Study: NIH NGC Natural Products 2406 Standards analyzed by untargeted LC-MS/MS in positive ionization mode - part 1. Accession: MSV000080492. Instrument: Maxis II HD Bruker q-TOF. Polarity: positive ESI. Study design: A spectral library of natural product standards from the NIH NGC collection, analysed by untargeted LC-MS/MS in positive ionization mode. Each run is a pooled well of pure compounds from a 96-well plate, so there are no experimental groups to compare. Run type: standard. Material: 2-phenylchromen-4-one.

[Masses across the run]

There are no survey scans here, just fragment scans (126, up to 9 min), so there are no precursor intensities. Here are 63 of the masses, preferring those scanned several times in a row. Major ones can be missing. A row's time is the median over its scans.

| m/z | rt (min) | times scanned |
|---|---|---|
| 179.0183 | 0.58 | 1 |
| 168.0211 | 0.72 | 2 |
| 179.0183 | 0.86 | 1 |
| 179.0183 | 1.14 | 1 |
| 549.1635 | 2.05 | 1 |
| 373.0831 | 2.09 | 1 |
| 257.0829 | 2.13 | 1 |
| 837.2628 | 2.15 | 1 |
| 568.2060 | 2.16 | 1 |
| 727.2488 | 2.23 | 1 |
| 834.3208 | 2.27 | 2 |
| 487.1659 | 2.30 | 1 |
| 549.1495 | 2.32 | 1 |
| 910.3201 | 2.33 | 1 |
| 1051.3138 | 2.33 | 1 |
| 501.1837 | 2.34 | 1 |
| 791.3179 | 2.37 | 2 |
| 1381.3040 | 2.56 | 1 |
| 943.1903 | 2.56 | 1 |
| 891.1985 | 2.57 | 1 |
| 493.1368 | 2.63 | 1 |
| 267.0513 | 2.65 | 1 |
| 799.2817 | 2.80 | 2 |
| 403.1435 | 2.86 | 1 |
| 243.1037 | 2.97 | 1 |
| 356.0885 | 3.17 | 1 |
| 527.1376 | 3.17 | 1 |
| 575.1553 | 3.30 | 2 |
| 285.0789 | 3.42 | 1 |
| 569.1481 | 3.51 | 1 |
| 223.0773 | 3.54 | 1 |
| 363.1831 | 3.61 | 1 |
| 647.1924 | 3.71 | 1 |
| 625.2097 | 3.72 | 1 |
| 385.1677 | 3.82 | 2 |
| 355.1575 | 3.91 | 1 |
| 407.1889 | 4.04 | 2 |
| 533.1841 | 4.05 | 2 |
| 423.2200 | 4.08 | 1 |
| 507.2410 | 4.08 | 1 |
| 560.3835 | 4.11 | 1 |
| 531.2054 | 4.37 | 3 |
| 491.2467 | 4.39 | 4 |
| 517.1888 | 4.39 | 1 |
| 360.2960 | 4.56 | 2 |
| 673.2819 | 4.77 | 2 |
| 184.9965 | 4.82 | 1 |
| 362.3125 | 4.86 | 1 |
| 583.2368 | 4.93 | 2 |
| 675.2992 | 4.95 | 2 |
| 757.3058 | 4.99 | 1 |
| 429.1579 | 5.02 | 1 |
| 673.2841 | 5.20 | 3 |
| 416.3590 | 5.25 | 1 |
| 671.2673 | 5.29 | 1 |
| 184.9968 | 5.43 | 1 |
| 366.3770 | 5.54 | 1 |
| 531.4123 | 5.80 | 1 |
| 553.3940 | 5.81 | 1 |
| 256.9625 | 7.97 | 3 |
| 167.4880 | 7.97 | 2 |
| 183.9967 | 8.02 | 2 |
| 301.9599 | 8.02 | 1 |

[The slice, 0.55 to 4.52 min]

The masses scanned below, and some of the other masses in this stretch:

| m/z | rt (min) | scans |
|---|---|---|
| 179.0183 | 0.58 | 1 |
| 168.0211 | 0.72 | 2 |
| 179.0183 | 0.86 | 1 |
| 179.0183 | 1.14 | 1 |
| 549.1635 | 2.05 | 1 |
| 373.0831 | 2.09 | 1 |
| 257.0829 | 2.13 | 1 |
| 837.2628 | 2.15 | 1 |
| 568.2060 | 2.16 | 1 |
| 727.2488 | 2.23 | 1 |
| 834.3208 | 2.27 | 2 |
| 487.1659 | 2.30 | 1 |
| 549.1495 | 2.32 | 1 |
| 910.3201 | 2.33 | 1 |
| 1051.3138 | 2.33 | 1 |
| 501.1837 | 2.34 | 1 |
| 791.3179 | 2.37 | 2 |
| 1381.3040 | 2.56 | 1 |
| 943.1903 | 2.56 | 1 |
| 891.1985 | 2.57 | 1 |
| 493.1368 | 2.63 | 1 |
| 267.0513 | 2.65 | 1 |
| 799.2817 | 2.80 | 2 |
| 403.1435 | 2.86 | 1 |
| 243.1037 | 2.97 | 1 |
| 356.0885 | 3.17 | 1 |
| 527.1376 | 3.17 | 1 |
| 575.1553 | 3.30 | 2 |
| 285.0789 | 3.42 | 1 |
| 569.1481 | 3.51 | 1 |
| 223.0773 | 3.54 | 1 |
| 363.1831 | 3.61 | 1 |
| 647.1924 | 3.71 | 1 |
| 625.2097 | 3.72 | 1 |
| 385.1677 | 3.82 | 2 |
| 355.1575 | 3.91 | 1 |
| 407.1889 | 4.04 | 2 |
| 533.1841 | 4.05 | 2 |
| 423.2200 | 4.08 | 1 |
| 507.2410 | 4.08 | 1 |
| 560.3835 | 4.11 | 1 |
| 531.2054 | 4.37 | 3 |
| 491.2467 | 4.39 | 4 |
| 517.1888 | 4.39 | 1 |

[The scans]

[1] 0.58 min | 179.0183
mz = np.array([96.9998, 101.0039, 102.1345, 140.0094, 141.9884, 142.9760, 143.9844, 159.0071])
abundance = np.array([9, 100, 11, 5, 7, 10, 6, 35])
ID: Best ion formula, uncertain: C4H12NaO2S2+. This scan alone may not settle the call.
Fragment ions:
  101.0039 = C2H6NaOS+ loss of C2H6OS

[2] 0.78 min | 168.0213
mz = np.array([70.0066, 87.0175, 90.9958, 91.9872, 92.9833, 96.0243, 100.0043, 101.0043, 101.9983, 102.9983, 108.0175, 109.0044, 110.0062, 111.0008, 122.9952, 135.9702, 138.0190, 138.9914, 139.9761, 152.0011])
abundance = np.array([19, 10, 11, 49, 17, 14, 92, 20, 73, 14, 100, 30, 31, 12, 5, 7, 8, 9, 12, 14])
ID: Reads as magnesium adduct ion (MgC5H8N2OS+).

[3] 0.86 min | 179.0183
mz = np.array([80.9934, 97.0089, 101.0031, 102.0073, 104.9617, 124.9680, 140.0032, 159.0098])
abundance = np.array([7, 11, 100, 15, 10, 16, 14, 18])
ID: Best ion formula, uncertain: C4H12NaO2S2+. This scan alone may not settle the call.
Fragment ions:
  101.0031 = C2H6NaOS+ loss of C2H6OS

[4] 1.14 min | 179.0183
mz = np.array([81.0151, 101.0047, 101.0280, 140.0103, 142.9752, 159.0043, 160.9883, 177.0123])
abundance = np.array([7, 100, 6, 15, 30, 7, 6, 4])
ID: Best ion formula, uncertain: C4H12NaO2S2+. This scan alone may not settle the call.
Fragment ions:
  101.0047 = C2H6NaOS+ loss of C2H6OS

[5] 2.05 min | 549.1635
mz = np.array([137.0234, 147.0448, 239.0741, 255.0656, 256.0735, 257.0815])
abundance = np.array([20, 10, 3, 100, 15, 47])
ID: Ion formula C26H29O13+; adduct and structure open.
Fragment ions:
  257.0815 = C15H13O4+
  255.0656 = C15H11O4+
  147.0448 = C9H7O2+
  137.0234 = C7H5O3+

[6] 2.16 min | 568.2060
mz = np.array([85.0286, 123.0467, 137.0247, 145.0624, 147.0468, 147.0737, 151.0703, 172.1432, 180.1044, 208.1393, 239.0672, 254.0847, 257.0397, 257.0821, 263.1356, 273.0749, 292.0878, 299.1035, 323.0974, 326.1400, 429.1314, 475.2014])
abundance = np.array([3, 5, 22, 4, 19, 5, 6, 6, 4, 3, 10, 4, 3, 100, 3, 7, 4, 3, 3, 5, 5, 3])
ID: Ion C26H34NO13+, likely [M+NH4]+ of C26H30O13; structure open.
Fragment ions:
  326.1400 = C19H20NO4+
  273.0749 = C15H13O5+
  257.0821 = C15H13O4+
  137.0247 = C7H5O3+
Ranked candidates for C26H30O13 [M+NH4]+:
  0.15 Neoliquiritin 2''-apioside, O=C1CC(c2ccc(O)cc2)Oc2cc(OC3OC(CO)C(O)C(O)C3OC3OCC(O)(CO)C3O)ccc21
  0.13 Liguiritigenin-7-O-apiosyl-4'-O-glucoside, O=C1CC(c2ccc(OC3OC(CO)C(O)C(O)C3O)cc2)Oc2cc(OC3OCC(O)(CO)C3O)ccc21
  0.11 Liquiritin apioside, O=C1CC(c2ccc(OC3OC(CO)C(O)C(O)C3OC3OCC(O)(CO)C3O)cc2)Oc2cc(O)ccc21
  0.61 not listed

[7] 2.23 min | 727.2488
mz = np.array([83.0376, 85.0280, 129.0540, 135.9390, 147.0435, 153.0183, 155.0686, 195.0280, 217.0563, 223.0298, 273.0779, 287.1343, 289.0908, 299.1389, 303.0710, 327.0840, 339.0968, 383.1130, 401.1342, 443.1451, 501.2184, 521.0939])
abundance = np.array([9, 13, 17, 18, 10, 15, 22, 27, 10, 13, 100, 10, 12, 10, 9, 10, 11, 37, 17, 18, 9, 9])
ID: Ion C33H43O18+, likely [M+H]+ of C33H42O18; structure open.
Fragment ions:
  521.0939 = C23H21O14+
  383.1130 = C21H19O7+
  303.0710 = C12H15O9+
  289.0908 = C12H17O8+
  287.1343 = C10H23O9+
  273.0779 = C15H13O5+
  217.0563 = C5H13O9+
  195.0280 = C9H7O5+
  155.0686 = C8H11O3+
  153.0183 = C7H5O4+
  147.0435 = C9H7O2+
  129.0540 = C6H9O3+
  85.0280 = C4H5O2+

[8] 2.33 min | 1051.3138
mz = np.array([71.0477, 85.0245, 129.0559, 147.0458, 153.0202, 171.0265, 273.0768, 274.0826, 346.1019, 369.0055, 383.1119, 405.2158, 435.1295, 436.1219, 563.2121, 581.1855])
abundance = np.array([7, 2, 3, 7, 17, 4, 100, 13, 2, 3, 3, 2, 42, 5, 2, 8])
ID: Best ion formula, uncertain: C44H59O29+.
Fragment ions:
  273.0768 = C15H13O5+
  147.0458 = C9H7O2+
  71.0477 = C4H7O+
Ranked candidates for C44H58O29 [M+H]+:
  0.06 CC1OC(OC2C(Oc3cc(O)c4c(c3)OC(c3ccc(O)cc3)CC4=O)OC(COC3OCC(O)C(O)C3O)C(O)C2O)C(OC2OC(CO)C(OC3OC(C(=O)O)C(O)C(O)C3O)C(O)C2O)C(O)C1O (in silico)
  0.05 CC1OC(OC2C(Oc3cc(O)c4c(c3)OC(c3ccc(OC5OC(C(=O)O)C(O)C(O)C5O)cc3)CC4=O)OC(COC3OCC(O)C(O)C3O)C(O)C2O)C(OC2OC(CO)C(O)C(O)C2O)C(O)C1O (in silico)
  0.89 not listed

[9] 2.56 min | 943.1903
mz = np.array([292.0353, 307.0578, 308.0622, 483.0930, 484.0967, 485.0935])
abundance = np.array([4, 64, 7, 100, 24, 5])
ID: Ion C44H40NaO22+, likely [2M+Na]+ of C22H20O11; structure open. Another ion of the same compound would help confirm this.

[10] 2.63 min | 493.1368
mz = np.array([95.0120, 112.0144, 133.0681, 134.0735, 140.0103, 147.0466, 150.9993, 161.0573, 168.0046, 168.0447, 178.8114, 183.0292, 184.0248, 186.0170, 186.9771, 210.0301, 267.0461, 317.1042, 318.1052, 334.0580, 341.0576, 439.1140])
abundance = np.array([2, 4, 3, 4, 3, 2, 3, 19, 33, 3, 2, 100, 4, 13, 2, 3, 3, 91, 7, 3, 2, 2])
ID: Best ion formula, uncertain: C23H25O12+.
Fragment ions:
  317.1042 = C17H17O6+
  183.0292 = C8H7O5+

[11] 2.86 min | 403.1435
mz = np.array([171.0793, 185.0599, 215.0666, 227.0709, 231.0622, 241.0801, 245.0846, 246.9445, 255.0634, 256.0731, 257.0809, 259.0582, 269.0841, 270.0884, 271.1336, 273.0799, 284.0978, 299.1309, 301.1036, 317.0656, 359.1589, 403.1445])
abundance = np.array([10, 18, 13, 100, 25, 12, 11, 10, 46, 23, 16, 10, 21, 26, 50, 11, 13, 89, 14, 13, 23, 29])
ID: Ion C22H19N4O4+, likely [M+H]+ of C22H18N4O4; structure open. This scan alone may not settle the call.
Fragment ions:
  403.1445 = precursor
  317.0656 = C17H9N4O3+ loss of C5H10O
  273.0799 = C16H9N4O+
  255.0634 = C15H11O4+
  245.0846 = C15H9N4+
  227.0709 = C14H11O3+
  185.0599 = C12H9O2+
Ranked candidates:
  0.15 Tryptoquivaline F, CC1NC2N(C1=O)c1ccccc1C21CC(n2cnc3ccccc3c2=O)C(=O)O1 as [M+H]+
  0.14 chaetominine, CC1C(=O)N2c3ccccc3C3(O)CC(n4cnc5ccccc5c4=O)C(=O)N1C23 as [M+H]+
  0.08 Fumigatoside F, CC1NC2N(C1=O)c1ccccc1C2(O)CC(C(=O)O)n1cnc2ccccc2c1=O as [M+H-H2O]+
  0.63 not listed

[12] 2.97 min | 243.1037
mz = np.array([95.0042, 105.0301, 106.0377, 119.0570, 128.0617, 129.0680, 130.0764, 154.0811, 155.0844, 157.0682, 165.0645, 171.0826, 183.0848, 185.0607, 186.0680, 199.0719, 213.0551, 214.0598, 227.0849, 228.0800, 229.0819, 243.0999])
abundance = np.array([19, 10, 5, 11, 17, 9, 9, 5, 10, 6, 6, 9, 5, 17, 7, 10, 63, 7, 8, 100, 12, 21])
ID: Best ion formula, uncertain: C15H15O3+.
Fragment ions:
  243.0999 = precursor
  213.0551 = C13H9O3+ loss of C2H6
  185.0607 = C12H9O2+ loss of C3H6O
  155.0844 = C12H11+ loss of C3H4O3
  129.0680 = C10H9+
Ranked candidates for C15H14O3 [M+H]+:
  0.12 5,10-dimethoxy-1H-benzo[g]isochromene, COc1c2c(c(OC)c3ccccc13)COC=C2
  0.88 not listed

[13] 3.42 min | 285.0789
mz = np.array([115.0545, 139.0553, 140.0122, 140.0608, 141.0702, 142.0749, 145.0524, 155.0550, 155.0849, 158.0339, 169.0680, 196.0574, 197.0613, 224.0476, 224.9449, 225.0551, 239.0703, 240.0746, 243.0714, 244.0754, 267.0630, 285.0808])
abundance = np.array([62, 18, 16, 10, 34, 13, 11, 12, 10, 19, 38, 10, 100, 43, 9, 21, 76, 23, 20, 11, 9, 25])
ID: Best ion formula, uncertain: C16H13O5+.
Fragment ions:
  267.0630 = C16H11O4+ loss of H2O
  239.0703 = C15H11O3+ loss of CH2O2
  225.0551 = C14H9O3+ loss of C2H4O2
  197.0613 = C13H9O2+ loss of C3H4O3
  155.0849 = C12H11+
  141.0702 = C11H9+
  139.0553 = C11H7+
  115.0545 = C9H7+

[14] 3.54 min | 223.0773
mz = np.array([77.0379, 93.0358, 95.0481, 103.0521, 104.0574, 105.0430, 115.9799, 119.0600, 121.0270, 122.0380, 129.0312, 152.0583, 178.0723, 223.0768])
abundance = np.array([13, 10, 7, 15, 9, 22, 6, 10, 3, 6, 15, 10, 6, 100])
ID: Best ion formula, uncertain: C15H11O2+.

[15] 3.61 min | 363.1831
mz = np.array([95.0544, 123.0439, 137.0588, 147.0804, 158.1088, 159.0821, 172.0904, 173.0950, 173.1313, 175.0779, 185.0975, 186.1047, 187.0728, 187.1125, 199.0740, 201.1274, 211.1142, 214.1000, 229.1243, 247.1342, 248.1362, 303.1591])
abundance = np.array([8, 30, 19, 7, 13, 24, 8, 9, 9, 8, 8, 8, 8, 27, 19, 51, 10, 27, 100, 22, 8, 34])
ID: Ion C20H27O6+, likely [M+H]+ of C20H26O6; structure open.
Fragment ions:
  303.1591 = C18H23O4+ loss of C2H4O2
  247.1342 = C15H19O3+
  229.1243 = C15H17O2+
  211.1142 = C15H15O+
  201.1274 = C14H17O+
  199.0740 = C13H11O2+
  187.1125 = C13H15O+
  185.0975 = C13H13O+
  173.1313 = C13H17+
  173.0950 = C12H13O+
  159.0821 = C11H11O+
  147.0804 = C10H11O+
  137.0588 = C8H9O2+
  123.0439 = C7H7O2+
Ranked candidates for C20H26O6 [M+H]+:
  0.11 CCC(=O)OC1c2c(C)coc2C(=O)C2C(OC(C)=O)CCC(C)C12C (in silico)
  0.04 CCC(=O)OC1CCC(C)C2(C)C(OC(C)=O)c3c(C)coc3C(=O)C12 (in silico)
  0.85 not listed

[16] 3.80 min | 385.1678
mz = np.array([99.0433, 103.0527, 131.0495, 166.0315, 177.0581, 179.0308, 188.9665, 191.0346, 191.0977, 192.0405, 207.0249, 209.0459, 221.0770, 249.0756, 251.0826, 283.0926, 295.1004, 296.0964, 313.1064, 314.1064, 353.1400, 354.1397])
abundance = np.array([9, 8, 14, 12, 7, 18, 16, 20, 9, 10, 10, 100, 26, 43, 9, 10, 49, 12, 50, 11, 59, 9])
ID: Best ion formula, uncertain: C23H21N4O2+.
Fragment ions:
  353.1400 = C22H17N4O+ loss of CH4O
  313.1064 = C19H13N4O+ loss of C4H8O
  295.1004 = C19H11N4+ loss of C4H10O2
  249.0756 = C14H9N4O+
  131.0495 = C9H7O+
  103.0527 = C8H7+
  99.0433 = C5H7O2+
Ranked candidates for C23H20N4O2 [M+H]+:
  0.39 COCc1nn2c3c(nnc2c1-c1ccccc1)C(=O)CC(c1ccccc1)C3
  0.61 not listed

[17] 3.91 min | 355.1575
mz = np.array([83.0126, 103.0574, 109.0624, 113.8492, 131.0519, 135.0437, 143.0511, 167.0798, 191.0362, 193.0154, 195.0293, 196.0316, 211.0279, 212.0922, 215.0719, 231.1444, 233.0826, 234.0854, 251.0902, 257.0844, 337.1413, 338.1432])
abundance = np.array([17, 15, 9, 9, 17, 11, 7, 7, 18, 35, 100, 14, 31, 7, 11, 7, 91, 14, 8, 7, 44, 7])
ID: Best ion formula, uncertain: C21H23O5+.
Fragment ions:
  337.1413 = C21H21O4+ loss of H2O
  251.0902 = C13H15O5+
  233.0826 = C13H13O4+
  215.0719 = C13H11O3+
  195.0293 = C9H7O5+
  193.0154 = C9H5O5+
  191.0362 = C10H7O4+
  135.0437 = C8H7O2+
  83.0126 = C4H3O2+

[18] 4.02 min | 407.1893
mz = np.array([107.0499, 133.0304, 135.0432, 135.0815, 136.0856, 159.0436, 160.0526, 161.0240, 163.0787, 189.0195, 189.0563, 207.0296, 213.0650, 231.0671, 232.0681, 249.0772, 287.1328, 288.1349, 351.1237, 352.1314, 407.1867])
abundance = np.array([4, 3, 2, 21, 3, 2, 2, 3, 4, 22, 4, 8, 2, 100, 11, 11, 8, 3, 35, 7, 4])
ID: Ion C25H27O5+, likely [M+H]+ of C25H26O5; structure open.
Fragment ions:
  407.1867 = precursor
  351.1237 = C21H19O5+ loss of C4H8
  249.0772 = C13H13O5+
  231.0671 = C13H11O4+
  207.0296 = C10H7O5+
  189.0563 = C11H9O3+
  135.0815 = C9H11O+
  107.0499 = C7H7O+
Ranked candidates for C25H26O5 [M+H]+:
  0.07 Erythrisenegalone, CC(C)=CCc1c(O)c2c(c3c1OC(C)(C)C=C3)OC(c1ccc(O)cc1)CC2=O
  0.03 lupinifolin, CC(C)=CCc1c2c(c(O)c3c1OC(c1ccc(O)cc1)CC3=O)C=CC(C)(C)O2
  0.90 not listed

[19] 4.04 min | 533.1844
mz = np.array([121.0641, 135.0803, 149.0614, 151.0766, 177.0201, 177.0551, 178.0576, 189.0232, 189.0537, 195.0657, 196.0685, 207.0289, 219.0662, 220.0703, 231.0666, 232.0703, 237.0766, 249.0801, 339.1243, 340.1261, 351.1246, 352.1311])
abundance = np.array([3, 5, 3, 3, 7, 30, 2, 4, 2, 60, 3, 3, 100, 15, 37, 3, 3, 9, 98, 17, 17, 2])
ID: Ion C30H29O9+, likely [M+H]+ of C30H28O9; structure open.
Fragment ions:
  351.1246 = C21H19O5+
  339.1243 = C20H19O5+
  231.0666 = C13H11O4+
  219.0662 = C12H11O4+
  195.0657 = C10H11O4+
  177.0551 = C10H9O3+
  177.0201 = C9H5O4+
  135.0803 = C9H11O+
Ranked candidates for C30H28O9 [M+H]+:
  0.15 CC(=O)c1c(O)c(C)c(O)c(Cc2c(O)c3c(c(C(=O)C=Cc4ccc(O)cc4)c2O)OC(C)(C)C=C3)c1O
  0.05 CC(=O)c1c(O)c(C)c(O)c(Cc2c3c(c(O)c4c2OC(c2ccc(O)cc2)CC4=O)C=CC(C)(C)O3)c1O
  0.80 not listed

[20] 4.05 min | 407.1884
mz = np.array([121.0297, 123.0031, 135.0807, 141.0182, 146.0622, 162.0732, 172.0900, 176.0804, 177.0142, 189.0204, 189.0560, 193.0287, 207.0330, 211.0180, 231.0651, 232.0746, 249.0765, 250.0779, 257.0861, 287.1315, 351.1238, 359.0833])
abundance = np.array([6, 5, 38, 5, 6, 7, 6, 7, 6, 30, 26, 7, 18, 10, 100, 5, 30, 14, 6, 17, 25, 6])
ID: Ion C25H27O5+, likely [M+H]+ of C25H26O5; structure open. Likely class: Flavonoids.
Fragment ions:
  351.1238 = C21H19O5+ loss of C4H8
  249.0765 = C13H13O5+
  231.0651 = C13H11O4+
  189.0560 = C11H9O3+
  141.0182 = C6H5O4+
  135.0807 = C9H11O+
  121.0297 = C7H5O2+

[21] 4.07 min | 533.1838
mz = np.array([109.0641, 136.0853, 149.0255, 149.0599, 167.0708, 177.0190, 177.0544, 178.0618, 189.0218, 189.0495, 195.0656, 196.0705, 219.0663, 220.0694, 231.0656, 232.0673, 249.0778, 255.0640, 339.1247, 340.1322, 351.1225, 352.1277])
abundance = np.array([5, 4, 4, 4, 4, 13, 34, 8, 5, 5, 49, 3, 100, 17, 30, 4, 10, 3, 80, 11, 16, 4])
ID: Ion C30H29O9+, likely [M+H]+ of C30H28O9; structure open.
Fragment ions:
  351.1225 = C21H19O5+
  339.1247 = C20H19O5+
  249.0778 = C13H13O5+
  231.0656 = C13H11O4+
  219.0663 = C12H11O4+
  195.0656 = C10H11O4+
  177.0544 = C10H9O3+
  177.0190 = C9H5O4+
  167.0708 = C9H11O3+
  109.0641 = C7H9O+
Ranked candidates for C30H28O9 [M+H]+:
  0.15 CC(=O)c1c(O)c(C)c(O)c(Cc2c(O)c3c(c(C(=O)C=Cc4ccc(O)cc4)c2O)OC(C)(C)C=C3)c1O
  0.05 CC(=O)c1c(O)c(C)c(O)c(Cc2c3c(c(O)c4c2OC(c2ccc(O)cc2)CC4=O)C=CC(C)(C)O3)c1O
  0.80 not listed

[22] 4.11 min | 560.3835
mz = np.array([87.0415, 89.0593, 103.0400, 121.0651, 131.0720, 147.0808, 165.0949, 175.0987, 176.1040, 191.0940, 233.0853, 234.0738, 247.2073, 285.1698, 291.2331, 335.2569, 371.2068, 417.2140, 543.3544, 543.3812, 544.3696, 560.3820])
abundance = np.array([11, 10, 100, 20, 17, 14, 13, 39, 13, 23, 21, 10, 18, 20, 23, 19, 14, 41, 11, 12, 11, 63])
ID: Ion formula C29H54NO9+; adduct and structure open.
Fragment ions:
  560.3820 = precursor
  543.3544 = C29H51O9+ loss of NH3
  417.2140 = C20H33O9+
  371.2068 = C19H31O7+
  335.2569 = C21H35O3+
  291.2331 = C19H31O2+
  285.1698 = C15H25O5+
  247.2073 = C17H27O+
  147.0808 = C10H11O+
  131.0720 = C6H11O3+
  121.0651 = C8H9O+
  103.0400 = C4H7O3+
  89.0593 = C4H9O2+

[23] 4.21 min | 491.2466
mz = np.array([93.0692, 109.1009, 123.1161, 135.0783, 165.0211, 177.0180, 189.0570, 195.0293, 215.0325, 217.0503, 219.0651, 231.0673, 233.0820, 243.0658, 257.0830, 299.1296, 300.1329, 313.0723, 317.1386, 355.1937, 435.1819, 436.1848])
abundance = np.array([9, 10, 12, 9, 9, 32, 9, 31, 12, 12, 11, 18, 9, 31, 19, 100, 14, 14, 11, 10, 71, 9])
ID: Ion C30H35O6+, likely [M+H]+ of C30H34O6; structure open.
Fragment ions:
  435.1819 = C26H27O6+ loss of C4H8
  355.1937 = C22H27O4+
  317.1386 = C18H21O5+
  313.0723 = C17H13O6+
  299.1296 = C18H19O4+
  257.0830 = C15H13O4+
  243.0658 = C14H11O4+
  233.0820 = C13H13O4+
  231.0673 = C13H11O4+
  219.0651 = C12H11O4+
  217.0503 = C12H9O4+
  215.0325 = C12H7O4+
  195.0293 = C9H7O5+
  177.0180 = C9H5O4+
  123.1161 = C9H15+
  109.1009 = C8H13+
  93.0692 = C7H9+

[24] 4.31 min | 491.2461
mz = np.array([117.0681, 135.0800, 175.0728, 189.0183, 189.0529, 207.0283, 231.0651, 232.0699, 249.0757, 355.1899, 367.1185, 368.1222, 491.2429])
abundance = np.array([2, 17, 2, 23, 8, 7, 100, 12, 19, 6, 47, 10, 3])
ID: Ion C30H35O6+, likely [M+H]+ of C30H34O6; structure open.
Fragment ions:
  491.2429 = precursor
  367.1185 = C21H19O6+
  355.1899 = C22H27O4+
  249.0757 = C13H13O5+
  231.0651 = C13H11O4+
  207.0283 = C10H7O5+
  189.0529 = C11H9O3+
  135.0800 = C9H11O+
Ranked candidates for C30H34O6 [M+H]+:
  0.40 mallotophilippen D, CC(C)=CCCC(C)=CCc1c(O)c2c(c(C(=O)C=Cc3ccc(O)c(O)c3)c1O)OC(C)(C)C=C2
  0.60 not listed

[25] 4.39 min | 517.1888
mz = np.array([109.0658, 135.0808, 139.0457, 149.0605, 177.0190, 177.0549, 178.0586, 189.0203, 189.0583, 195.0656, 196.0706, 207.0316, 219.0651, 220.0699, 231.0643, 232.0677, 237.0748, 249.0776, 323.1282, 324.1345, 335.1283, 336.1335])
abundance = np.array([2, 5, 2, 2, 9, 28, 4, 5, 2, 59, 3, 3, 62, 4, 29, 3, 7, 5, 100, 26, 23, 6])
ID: Likely Rottlerin, CC(=O)c1c(O)c(C)c(O)c(Cc2c(O)c3c(c(C(=O)C=Cc4ccccc4)c2O)OC(C)(C)C=C3)c1O or a close isomer (C30H28O8, [M+H]+).
Fragment ions:
  335.1283 = C21H19O4+
  323.1282 = C20H19O4+
  249.0776 = C13H13O5+
  237.0748 = C12H13O5+
  231.0643 = C13H11O4+
  219.0651 = C12H11O4+
  195.0656 = C10H11O4+
  177.0549 = C10H9O3+
  177.0190 = C9H5O4+
  135.0808 = C9H11O+
Ranked candidates for C30H28O8 [M+H]+:
  0.47 Rottlerin, CC(=O)c1c(O)c(C)c(O)c(Cc2c(O)c3c(c(C(=O)C=Cc4ccccc4)c2O)OC(C)(C)C=C3)c1O
  0.06 CC(=O)c1c(O)c(C)c(O)c(Cc2c(O)c3c(c4c2OC(c2ccccc2)CC4=O)OC(C)(C)C=C3)c1O
  0.04 CC(=O)c1c(O)c(C)c(O)c(Cc2c3c(c(O)c4c2OC(c2ccccc2)CC4=O)C=CC(C)(C)O3)c1O
  0.43 not listed

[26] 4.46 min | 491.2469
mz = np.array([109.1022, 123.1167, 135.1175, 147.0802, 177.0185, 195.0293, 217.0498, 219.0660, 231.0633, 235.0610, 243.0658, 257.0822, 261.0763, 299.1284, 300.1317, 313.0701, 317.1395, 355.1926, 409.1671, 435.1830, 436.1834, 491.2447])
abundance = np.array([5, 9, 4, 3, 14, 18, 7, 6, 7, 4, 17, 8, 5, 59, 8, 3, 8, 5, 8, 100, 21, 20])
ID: Ion C30H35O6+, likely [M+H]+ of C30H34O6; structure open.
Fragment ions:
  491.2447 = precursor
  435.1830 = C26H27O6+ loss of C4H8
  409.1671 = C24H25O6+ loss of C6H10
  355.1926 = C22H27O4+
  317.1395 = C18H21O5+
  299.1284 = C18H19O4+
  261.0763 = C14H13O5+
  257.0822 = C15H13O4+
  243.0658 = C14H11O4+
  231.0633 = C13H11O4+
  219.0660 = C12H11O4+
  217.0498 = C12H9O4+
  195.0293 = C9H7O5+
  177.0185 = C9H5O4+
  123.1167 = C9H15+
  109.1022 = C8H13+

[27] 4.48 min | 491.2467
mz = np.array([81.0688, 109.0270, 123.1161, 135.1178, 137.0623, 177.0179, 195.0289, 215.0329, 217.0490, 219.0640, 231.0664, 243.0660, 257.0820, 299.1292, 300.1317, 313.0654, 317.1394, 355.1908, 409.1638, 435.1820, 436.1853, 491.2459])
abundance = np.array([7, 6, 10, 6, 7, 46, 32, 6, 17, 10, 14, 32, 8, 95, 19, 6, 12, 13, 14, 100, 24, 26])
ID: Ion C30H35O6+, likely [M+H]+ of C30H34O6; structure open.
Fragment ions:
  491.2459 = precursor
  435.1820 = C26H27O6+ loss of C4H8
  409.1638 = C24H25O6+ loss of C6H10
  355.1908 = C22H27O4+
  317.1394 = C18H21O5+
  299.1292 = C18H19O4+
  257.0820 = C15H13O4+
  243.0660 = C14H11O4+
  231.0664 = C13H11O4+
  219.0640 = C12H11O4+
  217.0490 = C12H9O4+
  215.0329 = C12H7O4+
  195.0289 = C9H7O5+
  177.0179 = C9H5O4+
  135.1178 = C10H15+
  123.1161 = C9H15+
  109.0270 = C6H5O2+
  81.0688 = C6H9+

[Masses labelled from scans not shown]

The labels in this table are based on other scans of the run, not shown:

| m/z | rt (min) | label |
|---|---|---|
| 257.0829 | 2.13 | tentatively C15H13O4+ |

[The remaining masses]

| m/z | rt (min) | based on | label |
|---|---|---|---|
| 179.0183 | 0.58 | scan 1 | tentatively C4H12NaO2S2+ |
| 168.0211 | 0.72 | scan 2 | probably a magnesium adduct ion |
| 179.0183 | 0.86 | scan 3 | tentatively C4H12NaO2S2+ |
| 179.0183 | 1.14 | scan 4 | tentatively C4H12NaO2S2+ |
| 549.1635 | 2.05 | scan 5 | C26H29O13+ |
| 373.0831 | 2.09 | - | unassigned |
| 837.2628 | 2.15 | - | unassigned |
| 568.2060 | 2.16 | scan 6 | probably C26H30O13 [M+NH4]+ |
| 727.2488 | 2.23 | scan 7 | probably C33H42O18 [M+H]+ |
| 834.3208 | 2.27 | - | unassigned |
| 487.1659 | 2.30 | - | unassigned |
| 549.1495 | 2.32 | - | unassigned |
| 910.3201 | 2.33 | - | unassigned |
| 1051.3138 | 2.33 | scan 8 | tentatively C44H59O29+ |
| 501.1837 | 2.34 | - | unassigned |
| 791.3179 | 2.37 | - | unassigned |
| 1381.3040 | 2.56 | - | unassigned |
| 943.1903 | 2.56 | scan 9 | probably C22H20O11 [2M+Na]+ |
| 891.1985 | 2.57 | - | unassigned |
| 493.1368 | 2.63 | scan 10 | tentatively C23H25O12+ |
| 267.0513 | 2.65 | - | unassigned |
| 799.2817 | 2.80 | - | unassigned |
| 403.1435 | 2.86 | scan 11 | probably C22H18N4O4 [M+H]+ |
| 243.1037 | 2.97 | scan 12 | tentatively C15H15O3+ |
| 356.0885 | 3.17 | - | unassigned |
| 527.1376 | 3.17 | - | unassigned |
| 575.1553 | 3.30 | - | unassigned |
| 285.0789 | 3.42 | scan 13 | tentatively C16H13O5+ |
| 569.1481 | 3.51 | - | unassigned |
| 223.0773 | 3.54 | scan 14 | tentatively C15H11O2+ |
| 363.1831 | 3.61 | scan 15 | probably C20H26O6 [M+H]+ |
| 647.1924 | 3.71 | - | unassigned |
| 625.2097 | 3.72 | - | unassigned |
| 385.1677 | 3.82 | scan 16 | tentatively C23H21N4O2+ |
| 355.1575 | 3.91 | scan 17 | tentatively C21H23O5+ |
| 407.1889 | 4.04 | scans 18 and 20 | probably C25H26O5 [M+H]+ |
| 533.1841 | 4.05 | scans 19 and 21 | probably C30H28O9 [M+H]+ |
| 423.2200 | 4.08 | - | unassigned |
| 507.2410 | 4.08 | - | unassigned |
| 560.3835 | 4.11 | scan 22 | C29H54NO9+ |
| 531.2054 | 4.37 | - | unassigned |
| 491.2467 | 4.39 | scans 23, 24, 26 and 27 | probably C30H34O6 [M+H]+ |
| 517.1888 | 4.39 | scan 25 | likely Rottlerin or an isomer, C30H28O8 [M+H]+ |